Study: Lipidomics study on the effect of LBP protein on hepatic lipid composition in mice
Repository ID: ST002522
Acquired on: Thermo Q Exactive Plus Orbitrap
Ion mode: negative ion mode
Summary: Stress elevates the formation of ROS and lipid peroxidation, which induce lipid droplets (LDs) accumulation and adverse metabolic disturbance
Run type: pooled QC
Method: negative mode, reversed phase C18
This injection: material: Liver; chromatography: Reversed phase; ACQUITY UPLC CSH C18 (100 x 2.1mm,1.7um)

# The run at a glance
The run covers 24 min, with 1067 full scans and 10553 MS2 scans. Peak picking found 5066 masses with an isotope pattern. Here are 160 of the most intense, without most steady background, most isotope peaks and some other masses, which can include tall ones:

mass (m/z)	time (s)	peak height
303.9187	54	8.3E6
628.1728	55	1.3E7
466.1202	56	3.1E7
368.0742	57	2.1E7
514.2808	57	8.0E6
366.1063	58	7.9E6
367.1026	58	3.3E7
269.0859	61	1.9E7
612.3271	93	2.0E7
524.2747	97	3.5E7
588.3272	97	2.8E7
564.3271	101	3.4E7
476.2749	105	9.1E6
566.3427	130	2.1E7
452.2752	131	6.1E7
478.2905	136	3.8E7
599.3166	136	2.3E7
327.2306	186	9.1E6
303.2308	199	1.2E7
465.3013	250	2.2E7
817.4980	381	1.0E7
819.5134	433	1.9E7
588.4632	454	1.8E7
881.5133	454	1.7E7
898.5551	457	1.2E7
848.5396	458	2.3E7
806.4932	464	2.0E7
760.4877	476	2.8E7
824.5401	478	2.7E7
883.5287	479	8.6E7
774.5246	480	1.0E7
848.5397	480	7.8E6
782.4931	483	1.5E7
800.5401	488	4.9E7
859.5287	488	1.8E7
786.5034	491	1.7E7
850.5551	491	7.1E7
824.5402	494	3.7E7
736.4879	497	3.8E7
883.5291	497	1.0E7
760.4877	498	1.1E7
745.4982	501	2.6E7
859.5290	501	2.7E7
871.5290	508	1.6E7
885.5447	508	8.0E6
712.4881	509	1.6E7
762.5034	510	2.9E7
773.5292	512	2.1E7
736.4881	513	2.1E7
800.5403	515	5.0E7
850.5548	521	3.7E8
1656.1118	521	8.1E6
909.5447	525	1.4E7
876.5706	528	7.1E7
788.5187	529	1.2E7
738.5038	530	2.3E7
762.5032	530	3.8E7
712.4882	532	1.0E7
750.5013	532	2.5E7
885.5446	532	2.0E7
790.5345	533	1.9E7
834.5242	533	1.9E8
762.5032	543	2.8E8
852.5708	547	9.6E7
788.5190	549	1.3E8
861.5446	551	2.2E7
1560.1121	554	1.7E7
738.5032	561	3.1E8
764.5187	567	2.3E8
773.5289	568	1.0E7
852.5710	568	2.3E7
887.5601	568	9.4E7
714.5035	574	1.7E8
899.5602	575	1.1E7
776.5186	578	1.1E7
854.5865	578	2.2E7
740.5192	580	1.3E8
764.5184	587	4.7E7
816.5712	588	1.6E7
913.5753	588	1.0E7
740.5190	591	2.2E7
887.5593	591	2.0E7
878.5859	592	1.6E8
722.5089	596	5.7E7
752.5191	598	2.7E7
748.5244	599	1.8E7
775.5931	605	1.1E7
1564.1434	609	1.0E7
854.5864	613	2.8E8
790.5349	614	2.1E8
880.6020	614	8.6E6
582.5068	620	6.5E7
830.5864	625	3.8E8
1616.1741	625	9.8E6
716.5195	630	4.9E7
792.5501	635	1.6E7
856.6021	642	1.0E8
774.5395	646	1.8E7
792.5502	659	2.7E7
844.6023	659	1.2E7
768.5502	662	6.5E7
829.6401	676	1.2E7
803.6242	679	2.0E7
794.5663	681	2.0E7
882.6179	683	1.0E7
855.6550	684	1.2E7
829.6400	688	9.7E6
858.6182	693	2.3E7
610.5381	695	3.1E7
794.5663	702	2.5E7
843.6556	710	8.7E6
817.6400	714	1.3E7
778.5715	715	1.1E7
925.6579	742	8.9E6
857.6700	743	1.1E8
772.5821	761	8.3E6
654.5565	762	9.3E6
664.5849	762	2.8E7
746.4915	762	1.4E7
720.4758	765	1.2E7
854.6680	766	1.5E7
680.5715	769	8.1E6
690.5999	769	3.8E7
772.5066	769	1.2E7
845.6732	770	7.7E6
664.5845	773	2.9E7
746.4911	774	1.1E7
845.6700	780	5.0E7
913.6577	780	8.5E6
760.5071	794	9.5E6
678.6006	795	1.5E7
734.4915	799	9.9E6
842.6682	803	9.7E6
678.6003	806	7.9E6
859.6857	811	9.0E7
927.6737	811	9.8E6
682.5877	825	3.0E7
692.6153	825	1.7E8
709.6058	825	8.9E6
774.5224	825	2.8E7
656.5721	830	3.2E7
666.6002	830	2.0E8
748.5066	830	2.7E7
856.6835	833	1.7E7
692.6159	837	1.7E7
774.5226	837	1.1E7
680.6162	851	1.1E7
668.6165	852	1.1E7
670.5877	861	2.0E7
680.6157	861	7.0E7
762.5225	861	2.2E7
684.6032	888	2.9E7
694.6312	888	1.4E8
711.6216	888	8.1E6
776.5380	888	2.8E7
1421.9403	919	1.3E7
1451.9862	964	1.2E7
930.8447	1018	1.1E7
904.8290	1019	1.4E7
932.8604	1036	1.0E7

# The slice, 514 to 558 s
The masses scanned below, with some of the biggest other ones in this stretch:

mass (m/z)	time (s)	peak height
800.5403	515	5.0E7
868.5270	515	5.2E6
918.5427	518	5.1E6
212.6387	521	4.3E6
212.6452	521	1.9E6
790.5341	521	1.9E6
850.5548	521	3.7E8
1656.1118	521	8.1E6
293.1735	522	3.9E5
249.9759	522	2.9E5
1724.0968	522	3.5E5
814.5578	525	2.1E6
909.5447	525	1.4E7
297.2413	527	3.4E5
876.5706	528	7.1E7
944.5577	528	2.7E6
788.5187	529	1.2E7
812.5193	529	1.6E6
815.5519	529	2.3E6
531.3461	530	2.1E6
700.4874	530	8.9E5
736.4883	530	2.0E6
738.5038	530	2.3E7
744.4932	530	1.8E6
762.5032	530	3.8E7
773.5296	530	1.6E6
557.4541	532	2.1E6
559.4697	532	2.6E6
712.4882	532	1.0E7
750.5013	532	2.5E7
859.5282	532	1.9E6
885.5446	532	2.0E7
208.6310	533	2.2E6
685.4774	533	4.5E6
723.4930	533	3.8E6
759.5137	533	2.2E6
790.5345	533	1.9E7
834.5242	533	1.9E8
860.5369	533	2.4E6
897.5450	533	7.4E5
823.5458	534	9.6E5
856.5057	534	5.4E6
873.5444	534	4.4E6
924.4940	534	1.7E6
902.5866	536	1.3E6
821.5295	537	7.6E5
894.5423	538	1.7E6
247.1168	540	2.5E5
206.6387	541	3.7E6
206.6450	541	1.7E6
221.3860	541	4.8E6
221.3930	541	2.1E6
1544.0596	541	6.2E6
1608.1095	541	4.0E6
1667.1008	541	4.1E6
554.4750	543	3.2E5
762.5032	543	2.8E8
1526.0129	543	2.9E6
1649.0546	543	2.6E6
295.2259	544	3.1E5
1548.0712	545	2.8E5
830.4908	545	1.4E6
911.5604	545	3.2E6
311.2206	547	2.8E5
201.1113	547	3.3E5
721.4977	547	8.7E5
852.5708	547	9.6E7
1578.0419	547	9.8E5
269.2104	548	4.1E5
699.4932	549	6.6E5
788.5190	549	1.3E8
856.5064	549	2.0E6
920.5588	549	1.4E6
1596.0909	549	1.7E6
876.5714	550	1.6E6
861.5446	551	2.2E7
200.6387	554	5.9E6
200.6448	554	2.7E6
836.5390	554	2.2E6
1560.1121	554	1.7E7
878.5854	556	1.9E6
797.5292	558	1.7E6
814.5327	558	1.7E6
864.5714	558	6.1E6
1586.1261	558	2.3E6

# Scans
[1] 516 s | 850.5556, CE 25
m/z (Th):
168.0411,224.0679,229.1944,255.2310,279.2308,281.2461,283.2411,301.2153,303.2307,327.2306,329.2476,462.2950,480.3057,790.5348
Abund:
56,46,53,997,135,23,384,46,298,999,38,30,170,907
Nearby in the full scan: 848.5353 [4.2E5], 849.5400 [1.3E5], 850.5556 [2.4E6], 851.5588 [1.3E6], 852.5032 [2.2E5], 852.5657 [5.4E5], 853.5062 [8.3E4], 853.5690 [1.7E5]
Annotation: [M+HCOO]- of PC 16:0_22:6, C46H80NO8P (rule-based lipid annotation).
Annotated peaks: 790.5348 C45H77NO8P- (C2H4O2 lost) | 480.3057 C23H47NO7P- | 327.2306 C22H31O2- | 303.2307 C20H31O2- | 301.2153 C20H29O2- | 283.2411 C21H31- | 279.2308 C18H31O2- | 255.2310 C16H31O2- | 229.1944 C17H25- | 224.0679 C7H15NO5P- | 168.0411 C4H11NO4P-

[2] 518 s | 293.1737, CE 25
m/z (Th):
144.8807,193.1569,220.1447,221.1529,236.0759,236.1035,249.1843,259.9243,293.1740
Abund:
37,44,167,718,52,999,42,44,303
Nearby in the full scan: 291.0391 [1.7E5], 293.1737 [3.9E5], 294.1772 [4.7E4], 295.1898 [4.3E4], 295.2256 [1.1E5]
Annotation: Ion formula C17H25O4-; adduct and structure open. (p = 1.00).
Annotated peaks: 293.1740 precursor | 249.1843 C16H25O2- (CO2 lost) | 236.1035 C13H16O4-• | 221.1529 C14H21O2- (C3H4O2 lost) | 220.1447 C14H20O2-•

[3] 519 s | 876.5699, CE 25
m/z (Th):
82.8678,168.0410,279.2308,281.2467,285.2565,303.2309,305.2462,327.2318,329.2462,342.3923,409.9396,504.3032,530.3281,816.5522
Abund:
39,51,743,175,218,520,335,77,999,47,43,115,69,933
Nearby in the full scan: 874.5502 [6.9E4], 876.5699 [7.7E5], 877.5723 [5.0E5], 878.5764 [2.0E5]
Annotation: phosphatidylcholine; PC 40:7; C48H82NO8P; [M+HCOO]-.
Annotated peaks: 329.2462 C22H33O2- | 305.2462 C20H33O2- | 303.2309 C20H31O2- | 285.2565 C21H33- | 281.2467 C18H33O2- | 279.2308 C18H31O2- | 168.0410 C4H11NO4P-

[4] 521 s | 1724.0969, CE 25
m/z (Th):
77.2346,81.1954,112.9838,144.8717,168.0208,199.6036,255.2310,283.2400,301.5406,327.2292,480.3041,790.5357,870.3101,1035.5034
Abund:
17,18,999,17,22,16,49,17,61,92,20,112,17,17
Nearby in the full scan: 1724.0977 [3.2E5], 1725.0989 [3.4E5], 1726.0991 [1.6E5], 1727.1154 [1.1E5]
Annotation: Ion formula probably C90H165O26P2-. Another ion of the same compound would help confirm this. Some main peaks are unassigned, so the spectrum may be mixed.

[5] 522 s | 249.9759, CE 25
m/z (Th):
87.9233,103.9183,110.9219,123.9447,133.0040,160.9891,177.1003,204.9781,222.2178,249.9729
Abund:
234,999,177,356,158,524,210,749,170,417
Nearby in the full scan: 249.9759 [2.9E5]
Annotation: Likely inorganic or metal-containing ion. (p = 0.80)

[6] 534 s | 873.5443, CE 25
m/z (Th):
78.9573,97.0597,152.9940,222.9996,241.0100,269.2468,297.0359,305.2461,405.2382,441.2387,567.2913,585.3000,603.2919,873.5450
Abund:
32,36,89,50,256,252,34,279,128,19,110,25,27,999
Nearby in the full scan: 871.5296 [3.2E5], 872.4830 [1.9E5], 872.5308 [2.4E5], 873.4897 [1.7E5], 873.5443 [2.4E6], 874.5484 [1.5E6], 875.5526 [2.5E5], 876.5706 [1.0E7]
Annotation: The fragments point to phosphatidylinositol: PI 17:0_20:3, C46H83O13P, [M-H]-.
Annotated peaks: 873.5450 precursor | 585.3000 C26H50O12P- | 567.2913 C26H48O11P- | 441.2387 C23H38O6P- | 405.2382 C20H38O6P- | 305.2461 C20H33O2- | 297.0359 C9H14O9P- | 269.2468 C17H33O2- | 241.0100 C6H10O8P- | 222.9996 C6H8O7P- | 152.9940 C3H6O5P-

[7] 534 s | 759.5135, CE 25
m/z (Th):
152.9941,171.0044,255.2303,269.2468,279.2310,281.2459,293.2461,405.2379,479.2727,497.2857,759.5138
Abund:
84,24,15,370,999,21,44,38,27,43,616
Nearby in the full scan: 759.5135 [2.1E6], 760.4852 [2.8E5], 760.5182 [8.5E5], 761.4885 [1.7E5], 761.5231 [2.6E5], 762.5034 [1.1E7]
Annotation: The fragments point to phosphatidylglycerol (or its isomer BMP): PG 17:0_18:2, C41H77O10P, [M-H]-. Double-bond positions are not determined.
Annotated peaks: 759.5138 precursor | 497.2857 C23H46O9P- | 293.2461 C19H33O2- | 279.2310 C18H31O2- | 269.2468 C17H33O2- | 152.9941 C3H6O5P-

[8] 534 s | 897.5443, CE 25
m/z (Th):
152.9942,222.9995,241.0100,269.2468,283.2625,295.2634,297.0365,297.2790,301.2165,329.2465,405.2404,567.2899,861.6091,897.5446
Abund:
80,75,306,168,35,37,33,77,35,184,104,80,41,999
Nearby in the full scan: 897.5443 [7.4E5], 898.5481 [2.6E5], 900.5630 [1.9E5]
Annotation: Lipid: PI 17:0_22:5 (C48H83O13P, [M-H]-). Chain lengths come from the fragments; sn-positions and double-bond positions are open.
Annotated peaks: 897.5446 precursor | 567.2899 C26H48O11P- | 405.2404 C27H33O3- | 329.2465 C22H33O2- | 297.0365 C9H14O9P- | 283.2625 C18H35O2- | 269.2468 C17H33O2- | 241.0100 C6H10O8P- | 222.9995 C6H8O7P- | 152.9942 C3H6O5P-

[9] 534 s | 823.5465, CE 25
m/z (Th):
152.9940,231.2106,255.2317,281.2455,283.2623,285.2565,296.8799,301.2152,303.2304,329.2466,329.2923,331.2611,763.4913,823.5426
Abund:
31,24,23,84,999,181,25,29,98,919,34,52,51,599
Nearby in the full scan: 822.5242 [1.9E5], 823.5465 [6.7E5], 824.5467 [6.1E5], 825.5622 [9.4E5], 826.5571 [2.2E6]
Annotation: PG 18:0_22:5, C46H81O10P, [M-H]-; phosphatidylglycerol (or its isomer BMP) by its class-specific fragments.
Annotated peaks: 823.5426 precursor | 331.2611 C22H35O2- | 329.2466 C22H33O2- | 303.2304 C20H31O2- | 285.2565 C21H33- | 283.2623 C18H35O2- | 281.2455 C18H33O2-

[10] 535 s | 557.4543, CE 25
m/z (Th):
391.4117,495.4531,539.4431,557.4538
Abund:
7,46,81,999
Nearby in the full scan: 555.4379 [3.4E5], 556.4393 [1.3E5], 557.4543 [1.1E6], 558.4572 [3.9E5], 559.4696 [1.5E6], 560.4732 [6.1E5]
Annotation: Ion formula C36H61O4-; adduct and structure open. (p = 0.99). Class: Fatty Acyls.
Annotated peaks: 557.4538 precursor | 539.4431 C36H59O3- (H2O lost) | 495.4531 C35H59O- (CH2O3 lost)
Candidates for C36H62O4 [M-H]-, with the chance of each: CCCCCC=CCC1C(CCCCCC)C=CC(CCCCCCCC(=O)O)C12CCCCCCC2C(=O)O, p=0.18 | CCCCCC1C=CC2C(C=CC(CCCCCCCC(=O)O)C2CCCCCCCC(=O)O)C1CCCCC, p=0.08 | CCCCCCC1C=CC2(CCCCCCC2C(=O)O)C(C=CCCCCCCCC(=O)O)C1CCCCCC, p=0.08 | none of these, p=0.66

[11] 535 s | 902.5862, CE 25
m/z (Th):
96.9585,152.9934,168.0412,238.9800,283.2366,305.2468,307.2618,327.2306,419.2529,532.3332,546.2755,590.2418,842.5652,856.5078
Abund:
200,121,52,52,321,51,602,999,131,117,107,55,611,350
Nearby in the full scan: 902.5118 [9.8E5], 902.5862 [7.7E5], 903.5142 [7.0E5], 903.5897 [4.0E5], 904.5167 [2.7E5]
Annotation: C51H85NO10P-; most likely C50H84NO8P as [M+HCOO]-. No structure assigned. (p = 0.97).
Annotated peaks: 842.5652 C49H81NO8P- (C2H4O2 lost) | 419.2529 C21H40O6P- | 327.2306 C22H31O2- | 307.2618 C20H35O2- | 305.2468 C20H33O2- | 168.0412 C4H11NO4P-

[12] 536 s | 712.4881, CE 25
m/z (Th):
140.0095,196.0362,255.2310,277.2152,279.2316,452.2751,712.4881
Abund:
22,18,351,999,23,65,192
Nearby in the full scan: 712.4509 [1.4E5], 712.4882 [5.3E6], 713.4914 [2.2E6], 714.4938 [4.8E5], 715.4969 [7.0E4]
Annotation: [M-H]- of PE 16:0_18:3, C39H72NO8P (rule-based lipid annotation).
Annotated peaks: 712.4881 precursor | 452.2751 C21H43NO7P- | 277.2152 C18H29O2- | 255.2310 C16H31O2-

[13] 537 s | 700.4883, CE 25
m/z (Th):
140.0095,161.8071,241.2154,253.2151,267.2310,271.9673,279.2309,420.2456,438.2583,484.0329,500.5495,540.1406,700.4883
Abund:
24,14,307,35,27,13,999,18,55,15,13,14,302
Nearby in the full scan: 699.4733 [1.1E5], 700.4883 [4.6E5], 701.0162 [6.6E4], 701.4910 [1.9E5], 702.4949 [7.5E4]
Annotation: Level 3: PE 15:0_18:2 | C38H72NO8P | [M-H]-.
Annotated peaks: 700.4883 precursor | 438.2583 C20H41NO7P- | 279.2309 C18H31O2- | 241.2154 C15H29O2-

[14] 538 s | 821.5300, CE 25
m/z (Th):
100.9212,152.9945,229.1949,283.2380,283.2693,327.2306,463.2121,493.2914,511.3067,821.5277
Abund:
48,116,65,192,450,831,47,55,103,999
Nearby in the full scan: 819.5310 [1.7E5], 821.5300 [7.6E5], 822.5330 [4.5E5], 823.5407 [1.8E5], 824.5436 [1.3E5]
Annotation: Ion formula probably C46H78O10P-.
Annotated peaks: 821.5277 precursor | 327.2306 C22H31O2- | 229.1949 C17H25- | 152.9945 C3H6O5P-

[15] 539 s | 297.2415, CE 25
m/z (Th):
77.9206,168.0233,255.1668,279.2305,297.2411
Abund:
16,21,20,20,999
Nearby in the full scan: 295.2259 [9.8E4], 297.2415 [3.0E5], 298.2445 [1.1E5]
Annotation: Ion formula C18H33O3-; adduct and structure open.

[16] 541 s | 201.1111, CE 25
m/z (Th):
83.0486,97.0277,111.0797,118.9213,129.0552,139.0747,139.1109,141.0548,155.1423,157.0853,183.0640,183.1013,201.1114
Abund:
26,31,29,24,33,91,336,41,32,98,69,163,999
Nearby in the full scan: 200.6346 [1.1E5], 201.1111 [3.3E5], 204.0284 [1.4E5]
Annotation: Ion formula probably C10H17O4-. (p = 0.69).
Annotated peaks: 201.1114 precursor | 183.1013 C10H15O3- (H2O lost) | 157.0853 C8H13O3- (C2H4O lost) | 141.0548 C7H9O3- (C3H8O lost) | 139.1109 C9H15O- (CH2O3 lost) | 139.0747 C8H11O2- (C2H6O2 lost) | 129.0552 C6H9O3- (C4H8O lost) | 111.0797 C7H11O- (C3H6O3 lost)

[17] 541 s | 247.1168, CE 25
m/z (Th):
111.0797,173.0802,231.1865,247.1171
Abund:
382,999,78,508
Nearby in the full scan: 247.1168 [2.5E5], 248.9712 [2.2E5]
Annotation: Ion formula probably C11H19O6-. (p = 0.72).
Annotated peaks: 247.1171 precursor | 173.0802 C8H13O4- (C3H6O2 lost)

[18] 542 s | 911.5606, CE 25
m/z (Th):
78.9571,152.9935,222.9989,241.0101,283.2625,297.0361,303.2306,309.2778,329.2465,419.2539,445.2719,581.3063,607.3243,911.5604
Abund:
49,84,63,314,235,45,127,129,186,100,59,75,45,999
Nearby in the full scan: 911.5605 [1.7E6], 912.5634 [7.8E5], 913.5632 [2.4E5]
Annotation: PI 40:5, C49H85O13P, [M-H]-; phosphatidylinositol by its class-specific fragments.
Annotated peaks: 911.5604 precursor | 581.3063 C27H50O11P- | 445.2719 C30H37O3- | 419.2539 C21H40O6P- | 329.2465 C22H33O2- | 309.2778 C20H37O2- | 303.2306 C20H31O2- | 297.0361 C9H14O9P- | 283.2625 C18H35O2- | 241.0101 C6H10O8P- | 222.9989 C6H8O7P-

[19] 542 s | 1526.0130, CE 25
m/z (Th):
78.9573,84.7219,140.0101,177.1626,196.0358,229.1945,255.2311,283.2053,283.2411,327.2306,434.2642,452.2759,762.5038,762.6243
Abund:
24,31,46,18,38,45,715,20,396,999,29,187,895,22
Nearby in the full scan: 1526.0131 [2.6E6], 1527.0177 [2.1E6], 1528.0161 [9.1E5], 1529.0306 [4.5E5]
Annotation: Ion formula C86H147N2O16P2-; adduct and structure open. (p = 0.98). Class: Glycerophospholipids. Another ion of the same compound would help confirm this.
Annotated peaks: 255.2311 C16H31O2- | 229.1945 C17H25- | 140.0101 C2H7NO4P-

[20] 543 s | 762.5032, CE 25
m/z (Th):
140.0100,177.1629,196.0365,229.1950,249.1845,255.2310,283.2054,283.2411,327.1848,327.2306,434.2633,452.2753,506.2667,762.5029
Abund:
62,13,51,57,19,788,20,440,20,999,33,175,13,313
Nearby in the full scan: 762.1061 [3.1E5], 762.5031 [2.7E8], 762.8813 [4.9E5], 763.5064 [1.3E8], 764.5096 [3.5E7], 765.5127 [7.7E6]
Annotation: PE 16:0_22:6, C43H74NO8P, [M-H]-; phosphatidylethanolamine by its class-specific fragments.
Annotated peaks: 762.5029 precursor | 452.2753 C21H43NO7P- | 327.2306 C22H31O2- | 283.2411 C21H31- | 255.2310 C16H31O2- | 229.1950 C17H25- | 196.0365 C5H11NO5P- | 140.0100 C2H7NO4P-

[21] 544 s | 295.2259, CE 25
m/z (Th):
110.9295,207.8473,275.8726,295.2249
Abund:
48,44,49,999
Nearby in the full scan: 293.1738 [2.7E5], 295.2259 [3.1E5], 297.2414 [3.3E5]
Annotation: Ion formula probably C18H31O3-.

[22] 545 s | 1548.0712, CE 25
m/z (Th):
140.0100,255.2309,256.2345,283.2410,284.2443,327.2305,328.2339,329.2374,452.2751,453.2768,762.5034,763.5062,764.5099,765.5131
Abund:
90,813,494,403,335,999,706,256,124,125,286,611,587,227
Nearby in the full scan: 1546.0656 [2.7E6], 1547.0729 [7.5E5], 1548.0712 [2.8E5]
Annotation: Ion formula C84H157O20P2-; adduct and structure open. Another ion of the same compound would help confirm this.

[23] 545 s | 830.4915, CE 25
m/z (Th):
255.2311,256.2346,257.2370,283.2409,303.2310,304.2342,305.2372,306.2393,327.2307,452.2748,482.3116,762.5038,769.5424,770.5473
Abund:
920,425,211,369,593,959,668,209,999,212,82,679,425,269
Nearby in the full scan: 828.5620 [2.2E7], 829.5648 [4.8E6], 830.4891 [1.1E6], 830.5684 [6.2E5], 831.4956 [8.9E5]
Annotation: Appears at about the same time as scan 20, and the two masses fit one molecule, C43H74NO8P, as [M-H]- there and [M-H+HCOONa]- here. Probably PE 38:6, C43H74NO8P, as [M-H+HCOONa]-. Another ion of the same compound would help confirm this. (p = 0.83).
Annotated peaks: 762.5038 C43H73NO8P- (CHNaO2 lost) | 327.2307 C22H31O2- | 303.2310 C20H31O2- | 283.2409 C21H31- | 255.2311 C16H31O2-

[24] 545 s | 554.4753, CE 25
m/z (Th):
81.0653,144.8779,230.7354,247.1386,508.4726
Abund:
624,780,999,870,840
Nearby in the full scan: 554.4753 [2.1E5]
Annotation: Ion formula probably C33H64NO5-. Some main peaks are unassigned, so the spectrum may be mixed.

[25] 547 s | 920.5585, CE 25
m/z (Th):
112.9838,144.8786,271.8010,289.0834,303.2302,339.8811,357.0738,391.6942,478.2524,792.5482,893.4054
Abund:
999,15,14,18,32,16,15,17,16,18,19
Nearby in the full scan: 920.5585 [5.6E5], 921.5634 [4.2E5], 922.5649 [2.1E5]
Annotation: Ion formula C48H84NNaO12P-; adduct and structure open. Another ion of the same compound would help confirm this. (p = 0.95).
Annotated peaks: 112.9838 C2H2NaO4-

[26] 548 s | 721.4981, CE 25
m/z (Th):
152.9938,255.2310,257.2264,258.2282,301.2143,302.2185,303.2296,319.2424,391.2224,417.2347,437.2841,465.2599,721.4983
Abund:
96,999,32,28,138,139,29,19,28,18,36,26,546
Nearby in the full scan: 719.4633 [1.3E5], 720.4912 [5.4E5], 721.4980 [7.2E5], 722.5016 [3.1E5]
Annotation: Level 3: PG 16:0_16:0 | C38H75O10P | [M-H]-. The spectrum gives chain length, not branching or attachment site.
Annotated peaks: 721.4983 precursor | 301.2143 C20H29O2- | 255.2310 C16H31O2- | 152.9938 C3H6O5P-

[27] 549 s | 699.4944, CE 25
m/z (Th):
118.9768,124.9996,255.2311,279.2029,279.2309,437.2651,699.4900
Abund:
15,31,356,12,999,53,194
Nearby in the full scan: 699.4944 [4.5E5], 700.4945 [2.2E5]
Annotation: C39H72O8P-; most likely C39H73O8P as [M-H]-. No structure assigned. (p = 0.99).
Annotated peaks: 699.4900 precursor | 437.2651 C21H42O7P- | 279.2309 C18H31O2- | 255.2311 C16H31O2-

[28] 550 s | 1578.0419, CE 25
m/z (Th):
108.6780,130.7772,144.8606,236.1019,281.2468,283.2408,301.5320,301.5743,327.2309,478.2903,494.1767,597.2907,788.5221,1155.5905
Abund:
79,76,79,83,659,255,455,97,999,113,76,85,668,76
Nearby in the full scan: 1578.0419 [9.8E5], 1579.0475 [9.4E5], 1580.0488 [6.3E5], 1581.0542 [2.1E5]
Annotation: Tentatively the lipid PE 40:7 (C45H76NO8P, [2M-H]-). Another ion of the same compound would help confirm this. (p = 0.68).
Annotated peaks: 478.2903 C23H45NO7P- | 281.2468 C18H33O2-

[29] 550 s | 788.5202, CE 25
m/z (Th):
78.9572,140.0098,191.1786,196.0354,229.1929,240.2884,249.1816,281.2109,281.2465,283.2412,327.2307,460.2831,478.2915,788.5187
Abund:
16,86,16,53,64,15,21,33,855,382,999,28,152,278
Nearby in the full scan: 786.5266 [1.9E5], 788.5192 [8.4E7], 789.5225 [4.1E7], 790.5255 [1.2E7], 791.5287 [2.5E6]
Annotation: Appears at about the same time as scan 28, and together they fit one molecule, C45H76NO8P, as [2M-H]- there and [M-H]- here. Lipid: PE 18:1_22:6 (C45H76NO8P, [M-H]-). Chain lengths come from the fragments; sn-positions and double-bond positions are open.
Annotated peaks: 788.5187 precursor | 327.2307 C22H31O2- | 283.2412 C21H31- | 281.2465 C18H33O2- | 140.0098 C2H7NO4P-

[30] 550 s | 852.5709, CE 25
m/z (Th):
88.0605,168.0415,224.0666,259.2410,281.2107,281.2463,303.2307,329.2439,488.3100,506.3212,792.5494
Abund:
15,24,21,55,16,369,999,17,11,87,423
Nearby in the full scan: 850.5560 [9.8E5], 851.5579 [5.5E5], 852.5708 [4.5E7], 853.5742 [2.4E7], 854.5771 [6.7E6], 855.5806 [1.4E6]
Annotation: PC 18:1_20:4, C46H82NO8P, [M+HCOO]-; phosphatidylcholine by its class-specific fragments.
Annotated peaks: 792.5494 C45H79NO8P- (C2H4O2 lost) | 506.3212 C25H49NO7P- | 303.2307 C20H31O2- | 281.2463 C18H33O2- | 259.2410 C19H31-

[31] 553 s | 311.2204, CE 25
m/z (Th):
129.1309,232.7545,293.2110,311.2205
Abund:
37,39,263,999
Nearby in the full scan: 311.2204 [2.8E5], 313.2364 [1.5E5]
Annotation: Ion formula probably C18H31O4-.

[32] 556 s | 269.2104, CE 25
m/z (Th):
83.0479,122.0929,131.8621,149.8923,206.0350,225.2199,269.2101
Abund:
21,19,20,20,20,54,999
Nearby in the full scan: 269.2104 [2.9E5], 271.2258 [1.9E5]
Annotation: Ion formula probably C16H29O3-.

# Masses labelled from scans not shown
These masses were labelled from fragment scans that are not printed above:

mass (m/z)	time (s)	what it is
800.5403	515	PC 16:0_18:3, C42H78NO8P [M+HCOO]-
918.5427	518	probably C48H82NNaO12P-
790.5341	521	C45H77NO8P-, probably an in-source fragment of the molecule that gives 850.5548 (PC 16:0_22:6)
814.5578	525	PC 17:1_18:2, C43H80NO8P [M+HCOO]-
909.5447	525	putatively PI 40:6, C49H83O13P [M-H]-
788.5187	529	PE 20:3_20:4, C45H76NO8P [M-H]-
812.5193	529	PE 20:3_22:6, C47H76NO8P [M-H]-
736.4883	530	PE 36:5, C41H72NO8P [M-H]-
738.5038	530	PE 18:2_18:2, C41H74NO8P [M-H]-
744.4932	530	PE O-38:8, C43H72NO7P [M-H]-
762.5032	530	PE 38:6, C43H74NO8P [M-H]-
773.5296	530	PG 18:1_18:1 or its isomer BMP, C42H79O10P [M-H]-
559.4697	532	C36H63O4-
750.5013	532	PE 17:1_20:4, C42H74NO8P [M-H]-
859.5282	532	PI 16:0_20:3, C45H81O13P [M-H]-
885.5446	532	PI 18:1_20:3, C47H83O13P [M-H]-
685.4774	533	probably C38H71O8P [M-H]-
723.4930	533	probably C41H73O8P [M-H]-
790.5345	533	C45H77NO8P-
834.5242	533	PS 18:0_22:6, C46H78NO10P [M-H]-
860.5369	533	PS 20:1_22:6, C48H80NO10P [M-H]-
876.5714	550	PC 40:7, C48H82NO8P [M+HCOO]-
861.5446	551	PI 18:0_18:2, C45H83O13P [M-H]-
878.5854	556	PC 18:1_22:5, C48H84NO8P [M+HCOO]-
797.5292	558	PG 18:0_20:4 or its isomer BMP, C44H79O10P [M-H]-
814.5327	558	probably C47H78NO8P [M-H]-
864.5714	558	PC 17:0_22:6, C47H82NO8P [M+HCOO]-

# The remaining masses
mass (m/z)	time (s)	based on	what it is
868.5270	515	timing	probably [M+HCOO+HCOONa]- of the molecule that gives 800.5403 (PC 16:0_18:3)
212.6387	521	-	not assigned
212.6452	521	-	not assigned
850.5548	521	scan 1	PC 16:0_22:6, C46H80NO8P [M+HCOO]-
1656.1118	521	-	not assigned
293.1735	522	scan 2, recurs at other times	C17H25O4- (perhaps background, or a peak's tail)
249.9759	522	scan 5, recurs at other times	probably an inorganic or metal-containing ion (perhaps background, or a peak's tail)
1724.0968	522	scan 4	tentatively C90H165O26P2- (the spectrum may be mixed)
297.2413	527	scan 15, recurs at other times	probably C18H33O3- (perhaps background, or a peak's tail)
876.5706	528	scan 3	PC 40:7, C48H82NO8P [M+HCOO]-
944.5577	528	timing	probably [M+HCOO+HCOONa]- of the molecule that gives 876.5706 (PC 40:7)
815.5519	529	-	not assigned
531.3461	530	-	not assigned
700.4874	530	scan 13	PE 15:0_18:2, C38H72NO8P [M-H]-
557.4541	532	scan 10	C36H61O4-
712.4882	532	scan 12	PE 16:0_18:3, C39H72NO8P [M-H]-
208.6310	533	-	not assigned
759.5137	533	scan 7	PG 17:0_18:2 or its isomer BMP, C41H77O10P [M-H]-
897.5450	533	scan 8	PI 17:0_22:5, C48H83O13P [M-H]-
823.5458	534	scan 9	PG 18:0_22:5 or its isomer BMP, C46H81O10P [M-H]-
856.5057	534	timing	probably [M+Na-2H]- of the molecule that gives 834.5242 (PS 18:0_22:6)
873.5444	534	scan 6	PI 17:0_20:3, C46H83O13P [M-H]-
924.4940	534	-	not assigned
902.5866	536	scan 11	probably C50H84NO8P [M+HCOO]-
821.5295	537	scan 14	tentatively C46H78O10P-
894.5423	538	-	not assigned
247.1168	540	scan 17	tentatively C11H19O6-
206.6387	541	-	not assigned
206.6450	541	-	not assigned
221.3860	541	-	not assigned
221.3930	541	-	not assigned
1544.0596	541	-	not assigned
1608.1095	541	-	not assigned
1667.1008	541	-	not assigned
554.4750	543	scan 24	tentatively C33H64NO5- (the spectrum may be mixed)
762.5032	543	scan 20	PE 16:0_22:6, C43H74NO8P [M-H]-
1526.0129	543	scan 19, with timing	probably [2M-H]- of the molecule that gives 762.5032 (PE 16:0_22:6)
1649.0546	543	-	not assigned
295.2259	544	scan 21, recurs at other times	tentatively C18H31O3- (perhaps background, or a peak's tail)
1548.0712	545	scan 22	probably C84H157O20P2-
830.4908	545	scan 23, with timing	probably [M-H+HCOONa]- of the molecule that gives 762.5032 (PE 16:0_22:6)
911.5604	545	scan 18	PI 40:5, C49H85O13P [M-H]-
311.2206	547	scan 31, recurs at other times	tentatively C18H31O4- (perhaps background, or a peak's tail)
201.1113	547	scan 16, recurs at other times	tentatively C10H17O4- (perhaps background, or a peak's tail)
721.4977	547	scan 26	PG 16:0_16:0 or its isomer BMP, C38H75O10P [M-H]-
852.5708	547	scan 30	PC 18:1_20:4, C46H82NO8P [M+HCOO]-
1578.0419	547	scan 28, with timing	probably [2M-H]- of the molecule that gives 788.5190 (PE 18:1_22:6)
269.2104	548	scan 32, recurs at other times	tentatively C16H29O3- (perhaps background, or a peak's tail)
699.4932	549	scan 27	probably C39H73O8P [M-H]-
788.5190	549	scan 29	PE 18:1_22:6, C45H76NO8P [M-H]-
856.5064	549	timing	probably [M-H+HCOONa]- of the molecule that gives 788.5190 (PE 18:1_22:6)
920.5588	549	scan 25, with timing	probably [M+HCOO+HCOONa]- of the molecule that gives 852.5708 (PC 18:1_20:4)
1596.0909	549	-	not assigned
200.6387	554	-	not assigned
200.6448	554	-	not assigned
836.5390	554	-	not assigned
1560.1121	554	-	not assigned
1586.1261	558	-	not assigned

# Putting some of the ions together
- At 515 s, 2 masses probably come from one molecule, PC 16:0_18:3 (C42H78NO8P): 800.5403 [M+HCOO]- and 868.5270 [M+HCOO+HCOONa]-.
- At 521 s, 2 masses probably come from one molecule, PC 16:0_22:6 (C46H80NO8P): 850.5548 [M+HCOO]- and 790.5341 fragment.
- At 528 s, 2 masses probably come from one molecule, PC 40:7 (C48H82NO8P): 876.5706 [M+HCOO]- and 944.5577 [M+HCOO+HCOONa]-.
- At 533 s, 2 masses probably come from one molecule, PS 18:0_22:6 (C46H78NO10P): 834.5242 [M-H]- and 856.5057 [M+Na-2H]-.
- At 543 s, 3 masses probably come from one molecule, PE 16:0_22:6 (C43H74NO8P): 762.5032 [M-H]-, 830.4908 [M-H+HCOONa]- and 1526.0129 [2M-H]-.
- At 547 s, 2 masses probably come from one molecule, PC 18:1_20:4 (C46H82NO8P): 852.5708 [M+HCOO]- and 920.5588 [M+HCOO+HCOONa]-.
- At 549 s, 3 masses probably come from one molecule, PE 18:1_22:6 (C45H76NO8P): 788.5190 [M-H]-, 856.5064 [M-H+HCOONa]- and 1578.0419 [2M-H]-.